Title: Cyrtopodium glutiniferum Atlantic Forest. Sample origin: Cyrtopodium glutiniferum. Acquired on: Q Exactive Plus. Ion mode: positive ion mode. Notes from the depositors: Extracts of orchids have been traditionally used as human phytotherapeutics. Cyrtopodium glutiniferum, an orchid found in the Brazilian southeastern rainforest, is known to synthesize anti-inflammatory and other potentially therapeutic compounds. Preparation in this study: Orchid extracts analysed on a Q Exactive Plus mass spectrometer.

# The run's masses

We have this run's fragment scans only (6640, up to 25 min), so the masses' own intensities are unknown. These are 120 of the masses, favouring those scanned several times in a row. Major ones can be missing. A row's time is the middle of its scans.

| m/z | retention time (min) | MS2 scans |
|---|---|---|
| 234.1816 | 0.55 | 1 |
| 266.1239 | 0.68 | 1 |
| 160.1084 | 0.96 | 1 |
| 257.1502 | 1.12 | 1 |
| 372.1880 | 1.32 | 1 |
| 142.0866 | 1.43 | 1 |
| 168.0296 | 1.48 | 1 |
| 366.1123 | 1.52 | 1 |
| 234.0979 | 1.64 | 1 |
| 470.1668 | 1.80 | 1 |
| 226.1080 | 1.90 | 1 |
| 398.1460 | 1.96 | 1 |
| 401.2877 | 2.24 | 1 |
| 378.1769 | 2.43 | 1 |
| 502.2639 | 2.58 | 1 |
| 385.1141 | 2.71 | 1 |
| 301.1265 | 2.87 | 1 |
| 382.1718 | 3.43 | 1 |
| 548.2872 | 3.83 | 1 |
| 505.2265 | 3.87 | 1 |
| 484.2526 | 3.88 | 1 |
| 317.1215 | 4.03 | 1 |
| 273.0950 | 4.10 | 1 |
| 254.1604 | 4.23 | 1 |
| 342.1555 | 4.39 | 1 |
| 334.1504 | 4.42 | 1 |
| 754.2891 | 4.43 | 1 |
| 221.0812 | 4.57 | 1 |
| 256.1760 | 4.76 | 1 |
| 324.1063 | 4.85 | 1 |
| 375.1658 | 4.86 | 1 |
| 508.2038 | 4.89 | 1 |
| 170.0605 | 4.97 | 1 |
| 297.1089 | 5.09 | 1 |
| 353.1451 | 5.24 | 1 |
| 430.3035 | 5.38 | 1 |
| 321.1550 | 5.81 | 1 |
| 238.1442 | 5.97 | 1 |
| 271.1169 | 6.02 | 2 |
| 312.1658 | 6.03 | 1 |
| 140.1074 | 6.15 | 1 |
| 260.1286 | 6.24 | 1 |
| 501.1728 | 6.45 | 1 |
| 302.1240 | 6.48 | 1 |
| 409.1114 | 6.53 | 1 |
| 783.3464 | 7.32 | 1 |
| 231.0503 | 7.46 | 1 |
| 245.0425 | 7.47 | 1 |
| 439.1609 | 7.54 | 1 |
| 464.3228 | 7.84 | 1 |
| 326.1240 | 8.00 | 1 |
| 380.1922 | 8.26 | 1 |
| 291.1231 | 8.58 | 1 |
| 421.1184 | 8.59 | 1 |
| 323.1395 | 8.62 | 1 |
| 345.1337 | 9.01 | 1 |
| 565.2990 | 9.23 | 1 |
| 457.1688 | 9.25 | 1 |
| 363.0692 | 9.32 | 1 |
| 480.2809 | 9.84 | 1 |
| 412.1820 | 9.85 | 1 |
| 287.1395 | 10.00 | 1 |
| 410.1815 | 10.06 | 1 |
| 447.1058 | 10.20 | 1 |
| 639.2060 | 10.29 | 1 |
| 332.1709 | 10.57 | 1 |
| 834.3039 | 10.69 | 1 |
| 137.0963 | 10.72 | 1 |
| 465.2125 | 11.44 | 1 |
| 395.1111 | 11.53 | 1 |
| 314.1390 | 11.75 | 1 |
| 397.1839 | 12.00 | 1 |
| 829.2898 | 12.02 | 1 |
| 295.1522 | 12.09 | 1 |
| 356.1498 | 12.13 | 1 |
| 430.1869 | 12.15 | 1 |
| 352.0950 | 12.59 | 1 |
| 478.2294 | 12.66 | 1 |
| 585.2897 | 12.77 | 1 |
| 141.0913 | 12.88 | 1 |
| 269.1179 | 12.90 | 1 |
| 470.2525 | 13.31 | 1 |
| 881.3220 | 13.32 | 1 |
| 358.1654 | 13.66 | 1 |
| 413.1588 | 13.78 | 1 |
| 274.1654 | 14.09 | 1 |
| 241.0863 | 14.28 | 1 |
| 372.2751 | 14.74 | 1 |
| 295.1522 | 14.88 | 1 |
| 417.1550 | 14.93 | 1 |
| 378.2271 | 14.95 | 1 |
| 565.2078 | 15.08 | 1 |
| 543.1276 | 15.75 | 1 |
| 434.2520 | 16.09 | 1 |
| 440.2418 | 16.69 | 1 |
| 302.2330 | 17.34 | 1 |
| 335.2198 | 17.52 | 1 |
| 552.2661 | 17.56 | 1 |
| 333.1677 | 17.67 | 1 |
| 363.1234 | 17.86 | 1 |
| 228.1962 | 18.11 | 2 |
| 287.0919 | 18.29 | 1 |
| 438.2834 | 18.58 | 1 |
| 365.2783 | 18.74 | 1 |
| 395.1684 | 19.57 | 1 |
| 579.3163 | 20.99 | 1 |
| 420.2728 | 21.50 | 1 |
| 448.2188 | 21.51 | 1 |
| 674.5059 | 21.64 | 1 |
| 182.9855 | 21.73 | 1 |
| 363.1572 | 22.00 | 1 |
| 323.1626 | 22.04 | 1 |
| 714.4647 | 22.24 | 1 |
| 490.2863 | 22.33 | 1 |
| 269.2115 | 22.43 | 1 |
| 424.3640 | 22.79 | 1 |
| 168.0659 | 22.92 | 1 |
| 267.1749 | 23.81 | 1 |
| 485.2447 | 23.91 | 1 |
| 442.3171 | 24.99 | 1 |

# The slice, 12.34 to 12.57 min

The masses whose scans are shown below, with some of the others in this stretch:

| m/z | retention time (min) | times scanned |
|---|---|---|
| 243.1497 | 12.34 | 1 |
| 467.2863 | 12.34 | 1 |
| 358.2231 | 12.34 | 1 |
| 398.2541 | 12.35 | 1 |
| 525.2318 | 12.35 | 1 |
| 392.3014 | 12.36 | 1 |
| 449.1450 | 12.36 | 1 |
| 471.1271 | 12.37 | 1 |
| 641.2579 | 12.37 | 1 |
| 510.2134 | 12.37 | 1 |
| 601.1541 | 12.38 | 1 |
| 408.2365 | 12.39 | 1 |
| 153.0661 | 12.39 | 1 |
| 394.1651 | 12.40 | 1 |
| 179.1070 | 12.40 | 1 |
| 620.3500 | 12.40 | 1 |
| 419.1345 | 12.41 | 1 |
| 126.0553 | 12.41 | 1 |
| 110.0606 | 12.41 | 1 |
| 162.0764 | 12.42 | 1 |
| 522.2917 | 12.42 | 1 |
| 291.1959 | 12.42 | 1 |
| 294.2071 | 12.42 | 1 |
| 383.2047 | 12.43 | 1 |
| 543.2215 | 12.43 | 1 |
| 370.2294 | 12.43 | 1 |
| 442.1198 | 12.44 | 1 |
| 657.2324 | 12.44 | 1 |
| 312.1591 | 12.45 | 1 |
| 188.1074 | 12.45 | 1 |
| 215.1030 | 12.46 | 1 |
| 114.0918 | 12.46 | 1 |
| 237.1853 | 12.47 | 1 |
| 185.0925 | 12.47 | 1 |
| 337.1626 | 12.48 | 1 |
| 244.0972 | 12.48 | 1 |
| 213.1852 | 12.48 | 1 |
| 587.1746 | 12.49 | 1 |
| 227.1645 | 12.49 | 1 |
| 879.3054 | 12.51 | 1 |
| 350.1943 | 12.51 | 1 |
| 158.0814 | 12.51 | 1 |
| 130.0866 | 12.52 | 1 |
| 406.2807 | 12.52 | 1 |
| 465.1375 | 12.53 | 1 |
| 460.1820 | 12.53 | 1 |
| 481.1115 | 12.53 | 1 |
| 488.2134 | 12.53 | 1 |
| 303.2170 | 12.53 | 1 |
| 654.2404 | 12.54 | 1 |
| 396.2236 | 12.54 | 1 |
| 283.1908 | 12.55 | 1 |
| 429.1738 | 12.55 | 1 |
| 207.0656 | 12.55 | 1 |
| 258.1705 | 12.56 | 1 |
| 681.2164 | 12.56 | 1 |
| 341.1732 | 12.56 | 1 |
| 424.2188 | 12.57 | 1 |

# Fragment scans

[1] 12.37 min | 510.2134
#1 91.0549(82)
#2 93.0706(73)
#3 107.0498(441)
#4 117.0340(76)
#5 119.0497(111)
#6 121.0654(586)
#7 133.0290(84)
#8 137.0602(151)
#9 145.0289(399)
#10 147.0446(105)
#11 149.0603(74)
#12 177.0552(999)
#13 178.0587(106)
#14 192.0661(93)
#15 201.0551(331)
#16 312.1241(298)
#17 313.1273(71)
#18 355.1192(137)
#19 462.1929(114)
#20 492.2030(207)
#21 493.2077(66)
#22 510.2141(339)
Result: Composition C28H32NO8+; not identified further. Likely class: Lignan glycosides.
Assigned peaks:
- 91.0549: C7H7+
- 93.0706: C7H9+
- 107.0498: C7H7O+
- 117.0340: C8H5O+
- 119.0497: C8H7O+
- 121.0654: C8H9O+
- 133.0290: C8H5O2+
- 137.0602: C8H9O2+
- 145.0289: C9H5O2+
- 147.0446: C9H7O2+
- 149.0603: C9H9O2+
- 177.0552: C10H9O3+
- 192.0661: C10H10NO3+
- 201.0551: C12H9O3+
- 312.1241: C18H18NO4+
- 355.1192: C20H19O6+
- 462.1929: C27H28NO6+ loss of CH4O2
- 492.2030: C28H30NO7+ loss of H2O
- 510.2141: precursor

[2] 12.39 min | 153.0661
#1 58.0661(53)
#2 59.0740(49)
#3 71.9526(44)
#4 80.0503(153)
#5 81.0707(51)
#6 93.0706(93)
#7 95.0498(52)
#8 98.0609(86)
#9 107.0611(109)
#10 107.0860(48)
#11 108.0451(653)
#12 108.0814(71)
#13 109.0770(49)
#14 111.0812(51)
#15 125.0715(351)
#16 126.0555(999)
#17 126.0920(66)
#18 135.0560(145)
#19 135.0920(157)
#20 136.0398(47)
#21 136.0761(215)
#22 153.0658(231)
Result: Composition C7H9N2O2+; not identified further.
Assigned peaks:
- 80.0503: C5H6N+ loss of C2H3NO2
- 81.0707: C6H9+ loss of CN2O2
- 95.0498: C6H7O+ loss of CH2N2O
- 98.0609: C5H8NO+ loss of C2HNO
- 107.0611: C6H7N2+ loss of CH2O2
- 108.0451: C6H6NO+ loss of CH3NO
- 109.0770: C6H9N2+ loss of CO2
- 125.0715: C6H9N2O+ loss of CO
- 126.0555: C6H8NO2+ loss of HCN
- 135.0560: C7H7N2O+ loss of H2O
- 136.0398: C7H6NO2+ loss of NH3
- 153.0658: precursor

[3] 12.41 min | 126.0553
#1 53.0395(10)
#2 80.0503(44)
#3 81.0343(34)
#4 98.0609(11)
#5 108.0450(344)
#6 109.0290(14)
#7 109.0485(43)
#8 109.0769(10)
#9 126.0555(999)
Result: Composition C6H8NO2+; not identified further.
Assigned peaks:
- 80.0503: C5H6N+ loss of CH2O2
- 81.0343: C5H5O+ loss of CH3NO
- 108.0450: C6H6NO+ loss of H2O
- 109.0290: C6H5O2+ loss of NH3
- 126.0555: precursor

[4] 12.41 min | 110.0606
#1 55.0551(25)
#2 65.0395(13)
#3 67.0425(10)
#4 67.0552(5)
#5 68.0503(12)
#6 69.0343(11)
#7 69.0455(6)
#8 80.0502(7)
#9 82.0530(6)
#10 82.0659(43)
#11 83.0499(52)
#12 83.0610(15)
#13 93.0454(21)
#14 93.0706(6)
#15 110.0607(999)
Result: Composition C6H8NO+; not identified further.
Assigned peaks:
- 55.0551: C4H7+ loss of C2HNO
- 65.0395: C5H5+ loss of CH3NO
- 67.0552: C5H7+ loss of HNCO
- 68.0503: C4H6N+ loss of C2H2O
- 69.0343: C4H5O+ loss of C2H3N
- 80.0502: C5H6N+ loss of CH2O
- 82.0659: C5H8N+ loss of CO
- 83.0499: C5H7O+ loss of HCN
- 110.0607: precursor

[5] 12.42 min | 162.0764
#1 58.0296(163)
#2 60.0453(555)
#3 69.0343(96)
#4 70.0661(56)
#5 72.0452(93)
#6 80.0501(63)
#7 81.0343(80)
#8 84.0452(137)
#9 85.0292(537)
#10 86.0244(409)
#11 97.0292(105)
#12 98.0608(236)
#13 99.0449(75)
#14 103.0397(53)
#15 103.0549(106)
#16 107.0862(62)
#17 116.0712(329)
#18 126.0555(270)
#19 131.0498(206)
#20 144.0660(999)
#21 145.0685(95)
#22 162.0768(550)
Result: Composition C6H12NO4+; not identified further.
Assigned peaks:
- 58.0296: C2H4NO+
- 60.0453: C2H6NO+
- 69.0343: C4H5O+ loss of C2H7NO3
- 70.0661: C4H8N+ loss of C2H4O4
- 72.0452: C3H6NO+ loss of C3H6O3
- 80.0501: C5H6N+
- 81.0343: C5H5O+
- 84.0452: C4H6NO+ loss of C2H6O3
- 85.0292: C4H5O2+ loss of C2H7NO2
- 86.0244: C3H4NO2+ loss of C3H8O2
- 97.0292: C5H5O2+
- 98.0608: C5H8NO+ loss of CH2O2 + H2O
- 99.0449: C5H7O2+ loss of CH5NO2
- 103.0397: C4H7O3+ loss of C2H5NO
- 116.0712: C5H10NO2+ loss of CH2O2
- 126.0555: C6H8NO2+ loss of 2 H2O
- 144.0660: C6H10NO3+ loss of H2O
- 162.0768: precursor
Ranked candidates:
- 0.11 2-amino-3,4,5,6-tetrahydroxyhexanal, NC(C=O)C(O)C(O)C(O)CO as [M+H-H2O]+
- 0.05 Glucosamine, NC1C(O)OC(CO)C(O)C1O as [M+H-H2O]+
- 0.03 3-amino-2,3-dideoxy-scyllo-inosose, NC1CC(=O)C(O)C(O)C1O as [M+H]+
- 0.81 other

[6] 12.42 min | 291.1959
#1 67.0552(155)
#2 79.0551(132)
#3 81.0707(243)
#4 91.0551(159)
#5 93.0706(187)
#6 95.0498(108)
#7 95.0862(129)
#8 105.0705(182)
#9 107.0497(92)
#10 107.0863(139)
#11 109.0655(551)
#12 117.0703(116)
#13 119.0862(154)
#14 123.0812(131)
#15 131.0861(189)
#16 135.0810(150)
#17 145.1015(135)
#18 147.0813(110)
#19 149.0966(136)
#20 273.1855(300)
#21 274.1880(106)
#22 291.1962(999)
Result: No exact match. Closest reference: FA 18:3;O2 ([M+H-H2O]+ 293.2111), shifted by -2.0157 (-H2). 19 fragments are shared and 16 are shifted. That gives C18H27O3+. The scaffold is a hypothesis.
Assigned peaks:
- 67.0552: C5H7+
- 79.0551: C6H7+
- 81.0707: C6H9+
- 91.0551: C7H7+
- 93.0706: C7H9+
- 95.0498: C6H7O+
- 95.0862: C7H11+
- 105.0705: C8H9+
- 107.0497: C7H7O+
- 107.0863: C8H11+
- 109.0655: C7H9O+
- 117.0703: C9H9+
- 119.0862: C9H11+
- 123.0812: C8H11O+
- 131.0861: C10H11+
- 135.0810: C9H11O+
- 145.1015: C11H13+
- 147.0813: C10H11O+
- 149.0966: C10H13O+
- 273.1855: C18H25O2+ loss of H2O
- 291.1962: precursor

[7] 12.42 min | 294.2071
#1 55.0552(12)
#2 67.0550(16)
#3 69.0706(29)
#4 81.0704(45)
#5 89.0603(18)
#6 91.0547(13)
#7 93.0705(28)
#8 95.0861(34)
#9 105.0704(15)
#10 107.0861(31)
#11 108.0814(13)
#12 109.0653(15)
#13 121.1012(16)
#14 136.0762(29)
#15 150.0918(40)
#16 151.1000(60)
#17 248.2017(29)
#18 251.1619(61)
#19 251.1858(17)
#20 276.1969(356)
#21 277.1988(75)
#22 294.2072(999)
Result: Composition C17H28NO3+; not identified further.
Assigned peaks:
- 67.0550: C5H7+
- 69.0706: C5H9+
- 81.0704: C6H9+
- 93.0705: C7H9+
- 95.0861: C7H11+
- 105.0704: C8H9+
- 107.0861: C8H11+
- 109.0653: C7H9O+
- 121.1012: C9H13+
- 136.0762: C8H10NO+
- 150.0918: C9H12NO+
- 151.1000: C9H13NO+•
- 248.2017: C16H26NO+ loss of CH2O2
- 276.1969: C17H26NO2+ loss of H2O
- 294.2072: precursor

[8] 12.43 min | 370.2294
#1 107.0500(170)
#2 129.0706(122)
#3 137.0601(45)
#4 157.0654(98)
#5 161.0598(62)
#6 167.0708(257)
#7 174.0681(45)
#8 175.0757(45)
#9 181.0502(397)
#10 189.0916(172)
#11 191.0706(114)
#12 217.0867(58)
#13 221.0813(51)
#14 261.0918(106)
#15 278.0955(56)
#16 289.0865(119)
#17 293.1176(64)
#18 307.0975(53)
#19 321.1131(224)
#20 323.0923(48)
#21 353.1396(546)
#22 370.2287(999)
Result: Low-mass fragments fit 129.0706 C10H9+, 107.0500 C7H7O+.

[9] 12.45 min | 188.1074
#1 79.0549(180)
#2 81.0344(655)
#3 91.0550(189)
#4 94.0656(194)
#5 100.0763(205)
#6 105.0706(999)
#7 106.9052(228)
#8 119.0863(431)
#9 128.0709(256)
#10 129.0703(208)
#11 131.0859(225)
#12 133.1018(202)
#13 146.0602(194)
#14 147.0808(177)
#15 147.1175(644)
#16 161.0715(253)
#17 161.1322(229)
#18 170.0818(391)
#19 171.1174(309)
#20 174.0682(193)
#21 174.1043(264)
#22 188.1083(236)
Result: Composition C12H14NO+; not identified further.
Assigned peaks:
- 79.0549: C6H7+
- 81.0344: C5H5O+
- 91.0550: C7H7+ loss of C5H7NO
- 94.0656: C6H8N+ loss of C6H6O
- 100.0763: C5H10NO+ loss of C7H4
- 105.0706: C8H9+ loss of C4H5NO
- 119.0863: C9H11+ loss of C3H3NO
- 129.0703: C10H9+ loss of C2H5NO
- 131.0859: C10H11+ loss of C2H3NO
- 133.1018: C10H13+ loss of C2HNO
- 146.0602: C9H8NO+ loss of C3H6
- 147.0808: C10H11O+ loss of C2H3N
- 188.1083: precursor

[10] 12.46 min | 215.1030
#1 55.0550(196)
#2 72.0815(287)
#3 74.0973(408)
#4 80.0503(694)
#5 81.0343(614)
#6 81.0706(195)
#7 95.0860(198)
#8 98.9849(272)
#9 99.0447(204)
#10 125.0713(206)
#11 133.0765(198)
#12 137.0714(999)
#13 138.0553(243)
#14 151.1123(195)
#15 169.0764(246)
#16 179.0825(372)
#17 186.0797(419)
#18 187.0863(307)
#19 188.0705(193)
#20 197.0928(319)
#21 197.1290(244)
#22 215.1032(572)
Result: C9H15N2O4+; most likely C9H14N2O4 as [M+H]+. No structure assigned. Likely class: Diazines.
Assigned peaks:
- 55.0550: C4H7+
- 72.0815: C4H10N+
- 74.0973: C4H12N+
- 80.0503: C5H6N+
- 81.0343: C5H5O+
- 81.0706: C6H9+
- 95.0860: C7H11+
- 99.0447: C5H7O2+
- 125.0713: C6H9N2O+ loss of C3H6O3
- 133.0765: C8H9N2+
- 137.0714: C7H9N2O+ loss of C2H6O3
- 138.0553: C7H8NO2+ loss of C2H7NO2
- 179.0825: C9H11N2O2+ loss of 2 H2O
- 197.0928: C9H13N2O3+ loss of H2O
- 215.1032: precursor
Ranked candidates for C9H14N2O4 [M+H]+:
- 0.05 1-(5-methylpyrazin-2-yl)butane-1,2,3,4-tetrol, Cc1cnc(C(O)C(O)C(O)CO)cn1
- 0.05 1-(6-methylpyrazin-2-yl)butane-1,2,3,4-tetrol, Cc1cncc(C(O)C(O)C(O)CO)n1
- 0.90 other

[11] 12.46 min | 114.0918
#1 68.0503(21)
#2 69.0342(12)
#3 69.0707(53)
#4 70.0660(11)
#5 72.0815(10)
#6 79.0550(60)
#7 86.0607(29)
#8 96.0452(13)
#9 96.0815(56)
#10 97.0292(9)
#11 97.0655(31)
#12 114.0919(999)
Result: Composition C6H12NO+; not identified further.
Assigned peaks:
- 68.0503: C4H6N+ loss of C2H6O
- 69.0342: C4H5O+ loss of C2H7N
- 69.0707: C5H9+ loss of CH3NO
- 70.0660: C4H8N+ loss of C2H4O
- 72.0815: C4H10N+ loss of C2H2O
- 79.0550: C6H7+ loss of H2O + NH3
- 86.0607: C4H8NO+ loss of C2H4
- 96.0815: C6H10N+ loss of H2O
- 97.0655: C6H9O+ loss of NH3
- 114.0919: precursor

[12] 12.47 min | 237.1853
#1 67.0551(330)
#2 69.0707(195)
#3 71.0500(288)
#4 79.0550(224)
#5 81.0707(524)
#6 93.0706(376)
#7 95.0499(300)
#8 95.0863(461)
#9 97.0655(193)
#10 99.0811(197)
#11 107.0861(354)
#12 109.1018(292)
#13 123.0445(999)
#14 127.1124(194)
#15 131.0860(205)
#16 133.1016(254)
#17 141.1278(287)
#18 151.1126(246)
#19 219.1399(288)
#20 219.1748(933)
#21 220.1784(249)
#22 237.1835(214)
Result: Precursor ion composition C15H25O2+; no structure assigned.
Assigned peaks:
- 67.0551: C5H7+
- 69.0707: C5H9+
- 71.0500: C4H7O+
- 79.0550: C6H7+
- 81.0707: C6H9+
- 93.0706: C7H9+
- 95.0499: C6H7O+
- 95.0863: C7H11+
- 97.0655: C6H9O+
- 99.0811: C6H11O+
- 107.0861: C8H11+
- 109.1018: C8H13+
- 123.0445: C7H7O2+
- 127.1124: C8H15O+
- 133.1016: C10H13+
- 141.1278: C9H17O+ loss of C6H8O
- 151.1126: C10H15O+ loss of C5H10O
- 219.1748: C15H23O+ loss of H2O
- 237.1835: precursor

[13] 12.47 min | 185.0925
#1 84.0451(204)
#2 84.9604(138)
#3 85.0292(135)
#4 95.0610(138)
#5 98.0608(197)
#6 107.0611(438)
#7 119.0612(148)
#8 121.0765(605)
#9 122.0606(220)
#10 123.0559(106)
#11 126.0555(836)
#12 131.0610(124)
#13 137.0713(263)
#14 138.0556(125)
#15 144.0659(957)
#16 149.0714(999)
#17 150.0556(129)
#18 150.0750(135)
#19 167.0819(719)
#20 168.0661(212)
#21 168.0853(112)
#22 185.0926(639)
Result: Composition C8H13N2O3+; not identified further.
Assigned peaks:
- 84.0451: C4H6NO+
- 85.0292: C4H5O2+
- 95.0610: C5H7N2+ loss of C3H6O3
- 98.0608: C5H8NO+ loss of C3H5NO2
- 107.0611: C6H7N2+ loss of C2H6O3
- 119.0612: C7H7N2+
- 121.0765: C7H9N2+ loss of CH2O2 + H2O
- 122.0606: C7H8NO+ loss of CH5NO2
- 123.0559: C6H7N2O+ loss of C2H6O2
- 126.0555: C6H8NO2+ loss of C2H5NO
- 131.0610: C8H7N2+ loss of 3 H2O
- 137.0713: C7H9N2O+ loss of CH4O2
- 138.0556: C7H8NO2+ loss of CH5NO
- 144.0659: C6H10NO3+ loss of C2H3N
- 149.0714: C8H9N2O+ loss of 2 H2O
- 150.0556: C8H8NO2+ loss of H2O + NH3
- 167.0819: C8H11N2O2+ loss of H2O
- 168.0661: C8H10NO3+ loss of NH3
- 185.0926: precursor

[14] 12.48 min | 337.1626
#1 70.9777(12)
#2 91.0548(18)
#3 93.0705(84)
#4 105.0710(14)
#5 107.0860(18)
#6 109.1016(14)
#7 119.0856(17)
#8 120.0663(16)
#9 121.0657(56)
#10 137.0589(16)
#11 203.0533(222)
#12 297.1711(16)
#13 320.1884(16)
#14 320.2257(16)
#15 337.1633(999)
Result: C16H26NaO6+; most likely C16H26O6 as [M+Na]+. No structure assigned.
Assigned peaks:
- 91.0548: C7H7+
- 93.0705: C7H9+
- 105.0710: C8H9+
- 107.0860: C8H11+
- 109.1016: C8H13+
- 119.0856: C9H11+
- 121.0657: C8H9O+
- 137.0589: C6H10NaO2+
- 203.0533: C6H12NaO6+
- 297.1711: C16H25O5+ loss of HNaO
- 337.1633: precursor

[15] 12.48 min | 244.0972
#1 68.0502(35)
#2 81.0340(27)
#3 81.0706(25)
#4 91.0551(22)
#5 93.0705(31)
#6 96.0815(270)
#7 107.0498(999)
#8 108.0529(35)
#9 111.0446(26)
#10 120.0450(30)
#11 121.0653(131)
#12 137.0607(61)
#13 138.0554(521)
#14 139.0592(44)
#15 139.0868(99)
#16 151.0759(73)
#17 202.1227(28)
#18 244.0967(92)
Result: C14H14NO3+; most likely C14H13NO3 as [M+H]+. No structure assigned.
Assigned peaks:
- 96.0815: C6H10N+
- 107.0498: C7H7O+
- 121.0653: C8H9O+
- 137.0607: C8H9O2+
- 138.0554: C7H8NO2+
- 151.0759: C9H11O2+ loss of C5H3NO
- 244.0967: precursor
Ranked candidates for C14H13NO3 [M+H]+:
- 0.05 (4-hydroxyphenyl)methyl 4-aminobenzoate, Nc1ccc(C(=O)OCc2ccc(O)cc2)cc1
- 0.04 4-[(2-hydroxyphenyl)methylamino]benzoic acid, O=C(O)c1ccc(NCc2ccccc2O)cc1
- 0.04 4-[(4-hydroxyphenyl)methylamino]benzoic acid, O=C(O)c1ccc(NCc2ccc(O)cc2)cc1
- 0.87 other

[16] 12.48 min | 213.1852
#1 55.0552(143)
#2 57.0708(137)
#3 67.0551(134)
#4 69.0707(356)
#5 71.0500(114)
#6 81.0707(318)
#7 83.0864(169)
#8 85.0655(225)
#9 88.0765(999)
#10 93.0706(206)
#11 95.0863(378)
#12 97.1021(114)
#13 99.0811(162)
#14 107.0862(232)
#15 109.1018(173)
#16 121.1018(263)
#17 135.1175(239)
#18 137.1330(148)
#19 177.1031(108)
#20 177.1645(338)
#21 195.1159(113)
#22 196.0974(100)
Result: C13H25O2+; most likely C13H24O2 as [M+H]+. No structure assigned.
Assigned peaks:
- 55.0552: C4H7+
- 57.0708: C4H9+
- 67.0551: C5H7+
- 69.0707: C5H9+
- 71.0500: C4H7O+
- 81.0707: C6H9+
- 83.0864: C6H11+
- 85.0655: C5H9O+
- 93.0706: C7H9+
- 95.0863: C7H11+
- 97.1021: C7H13+
- 99.0811: C6H11O+
- 107.0862: C8H11+
- 109.1018: C8H13+
- 135.1175: C10H15+
- 137.1330: C10H17+ loss of C3H8O2
- 177.1645: C13H21+ loss of 2 H2O

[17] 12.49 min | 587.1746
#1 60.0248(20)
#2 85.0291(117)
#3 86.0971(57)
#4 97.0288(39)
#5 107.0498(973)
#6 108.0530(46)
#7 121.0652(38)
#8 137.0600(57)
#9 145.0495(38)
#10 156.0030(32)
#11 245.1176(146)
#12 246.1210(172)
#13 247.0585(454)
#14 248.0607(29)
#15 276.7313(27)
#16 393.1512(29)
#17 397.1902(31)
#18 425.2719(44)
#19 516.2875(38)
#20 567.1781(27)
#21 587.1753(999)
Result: C27H32NaO13+; most likely C27H32O13 as [M+Na]+. No structure assigned.
Assigned peaks:
- 85.0291: C4H5O2+
- 107.0498: C7H7O+
- 137.0600: C8H9O2+
- 245.1176: C15H17O3+
- 247.0585: C11H12NaO5+
- 587.1753: precursor

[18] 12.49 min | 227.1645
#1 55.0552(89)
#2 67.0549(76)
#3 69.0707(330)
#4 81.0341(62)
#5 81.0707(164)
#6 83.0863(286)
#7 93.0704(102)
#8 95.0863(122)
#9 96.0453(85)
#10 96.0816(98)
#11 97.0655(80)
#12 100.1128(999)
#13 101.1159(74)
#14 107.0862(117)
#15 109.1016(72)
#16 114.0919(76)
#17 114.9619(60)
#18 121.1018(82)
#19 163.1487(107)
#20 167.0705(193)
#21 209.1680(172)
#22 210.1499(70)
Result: C13H23O3+; most likely C13H22O3 as [M+H]+. No structure assigned.

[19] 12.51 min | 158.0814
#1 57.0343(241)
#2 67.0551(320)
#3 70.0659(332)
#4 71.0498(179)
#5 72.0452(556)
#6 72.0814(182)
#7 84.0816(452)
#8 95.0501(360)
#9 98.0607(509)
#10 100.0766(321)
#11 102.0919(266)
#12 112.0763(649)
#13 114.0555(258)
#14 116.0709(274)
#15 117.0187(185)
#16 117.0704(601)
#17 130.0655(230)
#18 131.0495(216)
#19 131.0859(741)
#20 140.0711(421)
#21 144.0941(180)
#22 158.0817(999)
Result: C7H12NO3+; most likely C7H11NO3 as [M+H]+. No structure assigned.
Assigned peaks:
- 57.0343: C3H5O+
- 67.0551: C5H7+ loss of C2H5NO3
- 70.0659: C4H8N+ loss of C3H4O3
- 71.0498: C4H7O+ loss of C3H5NO2
- 72.0452: C3H6NO+ loss of C4H6O2
- 72.0814: C4H10N+ loss of C3H2O3
- 84.0816: C5H10N+ loss of C2H2O3
- 95.0501: C6H7O+ loss of CH5NO2
- 98.0607: C5H8NO+ loss of C2H4O2
- 100.0766: C5H10NO+ loss of C2H2O2
- 102.0919: C5H12NO+ loss of C2O2
- 112.0763: C6H10NO+ loss of CH2O2
- 114.0555: C5H8NO2+ loss of C2H4O
- 116.0709: C5H10NO2+ loss of C2H2O
- 140.0711: C7H10NO2+ loss of H2O
- 158.0817: precursor

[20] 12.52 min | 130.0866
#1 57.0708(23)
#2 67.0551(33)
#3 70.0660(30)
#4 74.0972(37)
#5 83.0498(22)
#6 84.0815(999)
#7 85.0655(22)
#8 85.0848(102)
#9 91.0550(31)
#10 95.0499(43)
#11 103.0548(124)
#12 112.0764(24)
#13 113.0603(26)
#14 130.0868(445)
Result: C6H12NO2+; most likely C6H11NO2 as [M+H]+. No structure assigned.
Assigned peaks:
- 84.0815: C5H10N+ loss of CH2O2
- 95.0499: C6H7O+ loss of H2O + NH3
- 130.0868: precursor

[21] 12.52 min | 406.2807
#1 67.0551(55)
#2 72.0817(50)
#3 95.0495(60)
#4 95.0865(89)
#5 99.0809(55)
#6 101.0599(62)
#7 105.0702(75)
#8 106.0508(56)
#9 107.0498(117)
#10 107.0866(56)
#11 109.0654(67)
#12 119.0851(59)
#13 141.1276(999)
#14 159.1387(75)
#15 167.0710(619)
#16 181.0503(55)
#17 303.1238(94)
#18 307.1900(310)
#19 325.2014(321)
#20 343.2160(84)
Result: Low-mass fragments fit 159.1387 C9H19O2+, 109.0654 C7H9O+, 107.0498 C7H7O+, 106.0508 C3H8NO3+, 105.0702 C8H9+, 101.0599 C5H9O2+, 99.0809 C6H11O+, 95.0865 C7H11+, 95.0495 C6H7O+.

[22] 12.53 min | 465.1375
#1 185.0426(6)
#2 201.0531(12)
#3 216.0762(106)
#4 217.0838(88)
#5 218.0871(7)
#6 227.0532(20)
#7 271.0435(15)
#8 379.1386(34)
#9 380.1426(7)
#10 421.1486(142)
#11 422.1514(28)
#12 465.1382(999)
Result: C20H26NaO11+; most likely C20H26O11 as [M+Na]+. No structure assigned.
Assigned peaks:
- 185.0426: C6H10NaO5+
- 201.0531: C10H10NaO3+
- 216.0762: C11H13NaO3+•
- 217.0838: C11H14NaO3+
- 227.0532: C8H12NaO6+
- 271.0435: C9H12NaO8+
- 379.1386: C17H24NaO8+ loss of C3H2O3
- 421.1486: C19H26NaO9+ loss of CO2
- 465.1382: precursor
Ranked candidates for C20H26O11 [M+Na]+:
- 0.18 CC=Cc1cc(OC)c(OC2OC(COC(=O)CC(=O)O)C(O)C(O)C2O)c(OC)c1 (in silico)
- 0.82 other

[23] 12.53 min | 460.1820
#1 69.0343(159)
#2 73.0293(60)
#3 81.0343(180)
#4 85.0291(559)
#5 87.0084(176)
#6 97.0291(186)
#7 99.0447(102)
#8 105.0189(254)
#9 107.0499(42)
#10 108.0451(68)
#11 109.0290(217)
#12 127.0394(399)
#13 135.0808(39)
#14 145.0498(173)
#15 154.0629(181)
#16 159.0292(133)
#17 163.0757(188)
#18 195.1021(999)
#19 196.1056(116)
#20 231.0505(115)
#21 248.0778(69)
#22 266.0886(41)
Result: Comes out with scan 22, and the two masses fit one molecule, C20H26O11, as [M+Na]+ there and [M+NH4]+ here. The ion is then C20H30NO11+.
Assigned peaks:
- 69.0343: C4H5O+
- 73.0293: C3H5O2+
- 81.0343: C5H5O+
- 85.0291: C4H5O2+
- 87.0084: C3H3O3+
- 97.0291: C5H5O2+
- 99.0447: C5H7O2+
- 105.0189: C3H5O4+
- 107.0499: C7H7O+
- 109.0290: C6H5O2+
- 127.0394: C6H7O3+
- 145.0498: C6H9O4+
- 154.0629: C8H10O3+•
- 159.0292: C6H7O5+
- 163.0757: C10H11O2+
- 195.1021: C11H15O3+
- 231.0505: C9H11O7+
- 248.0778: C9H14NO7+
- 266.0886: C9H16NO8+
Ranked candidates for C20H26O11 [M+NH4]+:
- 0.11 C=CCc1cc(OC)c(OC2OC(COC(=O)CC(=O)O)C(O)C(O)C2O)c(OC)c1 (in silico)
- 0.89 other

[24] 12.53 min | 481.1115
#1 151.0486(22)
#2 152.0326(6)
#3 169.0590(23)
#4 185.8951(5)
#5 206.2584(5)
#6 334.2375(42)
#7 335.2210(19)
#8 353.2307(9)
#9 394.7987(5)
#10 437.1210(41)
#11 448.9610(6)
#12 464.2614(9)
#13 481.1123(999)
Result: Comes out with scan 22, and the two masses fit one molecule, C20H26O11, as [M+Na]+ there and [M+K]+ here. The ion is then C20H26KO11+.

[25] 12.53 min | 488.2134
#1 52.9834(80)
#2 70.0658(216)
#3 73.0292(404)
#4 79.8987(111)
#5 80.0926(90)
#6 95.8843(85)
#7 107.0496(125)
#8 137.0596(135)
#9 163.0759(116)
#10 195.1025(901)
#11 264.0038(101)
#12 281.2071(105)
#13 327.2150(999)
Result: Low-mass fragments fit 107.0496 C7H7O+, 73.0292 C3H5O2+, 70.0658 C4H8N+. Often a marker: 70.0658 (proline immonium); isomers are possible.

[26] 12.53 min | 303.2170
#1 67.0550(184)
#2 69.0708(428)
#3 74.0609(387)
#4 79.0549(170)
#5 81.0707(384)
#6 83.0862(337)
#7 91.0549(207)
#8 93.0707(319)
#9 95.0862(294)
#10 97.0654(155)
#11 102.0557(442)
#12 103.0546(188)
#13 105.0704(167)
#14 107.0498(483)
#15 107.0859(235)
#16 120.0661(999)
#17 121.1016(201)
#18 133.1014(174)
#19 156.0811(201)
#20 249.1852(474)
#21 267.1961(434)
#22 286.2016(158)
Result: C16H31O5+; most likely C16H30O5 as [M+H]+. No structure assigned.
Assigned peaks:
- 67.0550: C5H7+
- 69.0708: C5H9+
- 79.0549: C6H7+
- 81.0707: C6H9+
- 83.0862: C6H11+
- 91.0549: C7H7+
- 93.0707: C7H9+
- 95.0862: C7H11+
- 97.0654: C6H9O+
- 103.0546: C8H7+
- 105.0704: C8H9+
- 107.0498: C7H7O+
- 107.0859: C8H11+
- 121.1016: C9H13+
- 133.1014: C10H13+
- 249.1852: C16H25O2+ loss of 3 H2O
- 267.1961: C16H27O3+ loss of 2 H2O

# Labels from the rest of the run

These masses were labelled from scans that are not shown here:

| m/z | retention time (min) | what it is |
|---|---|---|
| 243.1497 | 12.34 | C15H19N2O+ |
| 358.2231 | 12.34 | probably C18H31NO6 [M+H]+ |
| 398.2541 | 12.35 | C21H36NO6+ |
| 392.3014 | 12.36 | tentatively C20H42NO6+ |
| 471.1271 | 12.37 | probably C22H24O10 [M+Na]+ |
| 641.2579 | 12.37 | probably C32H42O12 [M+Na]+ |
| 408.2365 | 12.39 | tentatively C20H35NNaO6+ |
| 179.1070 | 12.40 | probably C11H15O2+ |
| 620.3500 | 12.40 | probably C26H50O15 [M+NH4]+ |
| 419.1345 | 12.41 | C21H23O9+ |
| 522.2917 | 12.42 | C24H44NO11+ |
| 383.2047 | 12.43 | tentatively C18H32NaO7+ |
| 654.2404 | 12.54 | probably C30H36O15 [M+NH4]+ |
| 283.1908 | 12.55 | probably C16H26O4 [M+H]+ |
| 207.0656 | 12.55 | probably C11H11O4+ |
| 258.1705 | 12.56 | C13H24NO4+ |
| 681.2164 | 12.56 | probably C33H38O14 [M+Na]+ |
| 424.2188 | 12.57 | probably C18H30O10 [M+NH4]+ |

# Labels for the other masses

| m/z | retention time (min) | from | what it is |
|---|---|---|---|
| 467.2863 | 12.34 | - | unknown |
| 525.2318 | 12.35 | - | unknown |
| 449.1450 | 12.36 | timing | probably [M+H]+ of the molecule that gives 471.1271 (C22H24O10) |
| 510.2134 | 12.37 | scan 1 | C28H32NO8+ |
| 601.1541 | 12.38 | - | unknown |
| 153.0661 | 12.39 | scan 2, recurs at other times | C7H9N2O2+ (perhaps background, or a peak's tail) |
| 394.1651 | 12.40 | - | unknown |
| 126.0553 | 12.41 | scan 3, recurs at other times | C6H8NO2+ (perhaps background, or a peak's tail) |
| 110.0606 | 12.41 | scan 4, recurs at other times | C6H8NO+ (perhaps background, or a peak's tail) |
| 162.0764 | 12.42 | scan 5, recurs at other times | C6H12NO4+ (perhaps background, or a peak's tail) |
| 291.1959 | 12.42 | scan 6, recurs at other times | C18H27O3+ (perhaps background, or a peak's tail) |
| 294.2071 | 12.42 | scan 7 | C17H28NO3+ |
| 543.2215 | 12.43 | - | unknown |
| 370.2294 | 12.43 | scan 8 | unknown |
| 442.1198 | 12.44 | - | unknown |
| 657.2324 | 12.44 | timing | probably [M+K]+ of the molecule that gives 641.2579 (C32H42O12) |
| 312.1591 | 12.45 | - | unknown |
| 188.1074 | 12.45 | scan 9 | C12H14NO+ |
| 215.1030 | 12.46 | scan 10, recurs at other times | probably C9H14N2O4 [M+H]+ (perhaps background, or a peak's tail) |
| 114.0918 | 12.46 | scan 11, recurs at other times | C6H12NO+ (perhaps background, or a peak's tail) |
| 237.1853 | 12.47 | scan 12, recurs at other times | C15H25O2+ (perhaps background, or a peak's tail) |
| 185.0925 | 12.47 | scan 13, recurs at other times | C8H13N2O3+ (perhaps background, or a peak's tail) |
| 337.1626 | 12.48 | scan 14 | probably C16H26O6 [M+Na]+ |
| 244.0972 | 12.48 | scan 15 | probably C14H13NO3 [M+H]+ |
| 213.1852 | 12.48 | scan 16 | probably C13H24O2 [M+H]+ |
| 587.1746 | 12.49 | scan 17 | probably C27H32O13 [M+Na]+ |
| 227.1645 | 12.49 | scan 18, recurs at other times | probably C13H22O3 [M+H]+ (perhaps background, or a peak's tail) |
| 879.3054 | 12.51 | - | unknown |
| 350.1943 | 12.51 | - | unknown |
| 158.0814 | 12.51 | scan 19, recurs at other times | probably C7H11NO3 [M+H]+ (perhaps background, or a peak's tail) |
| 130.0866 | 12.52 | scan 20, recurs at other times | probably C6H11NO2 [M+H]+ (perhaps background, or a peak's tail) |
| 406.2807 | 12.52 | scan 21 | unknown |
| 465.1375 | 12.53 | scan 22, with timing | probably [M+Na]+ of the molecule that gives 460.1820 (C20H26O11) |
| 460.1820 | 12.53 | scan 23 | probably C20H26O11 [M+NH4]+ |
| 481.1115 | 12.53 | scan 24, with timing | probably [M+K]+ of the molecule that gives 460.1820 (C20H26O11) |
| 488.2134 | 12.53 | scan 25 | unknown |
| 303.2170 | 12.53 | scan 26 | probably C16H30O5 [M+H]+ |
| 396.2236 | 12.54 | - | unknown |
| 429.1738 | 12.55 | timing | probably [M+Na]+ of the molecule that gives 424.2188 (C18H30O10) |
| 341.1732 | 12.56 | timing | probably [M+K]+ of the molecule that gives 303.2170 (C16H30O5) |

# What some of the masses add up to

- At 12.37 min, 2 masses probably come from one molecule, C22H24O10: 471.1271 [M+Na]+ and 449.1450 [M+H]+.
- At 12.37 min, 2 masses probably come from one molecule, C32H42O12: 641.2579 [M+Na]+ and 657.2324 [M+K]+.
- At 12.53 min, 3 masses probably come from one molecule, C20H26O11: 460.1820 [M+NH4]+, 465.1375 [M+Na]+ and 481.1115 [M+K]+.
- At 12.53 min, 2 masses probably come from one molecule, C16H30O5: 303.2170 [M+H]+ and 341.1732 [M+K]+.
- At 12.57 min, 2 masses probably come from one molecule, C18H30O10: 424.2188 [M+NH4]+ and 429.1738 [M+Na]+.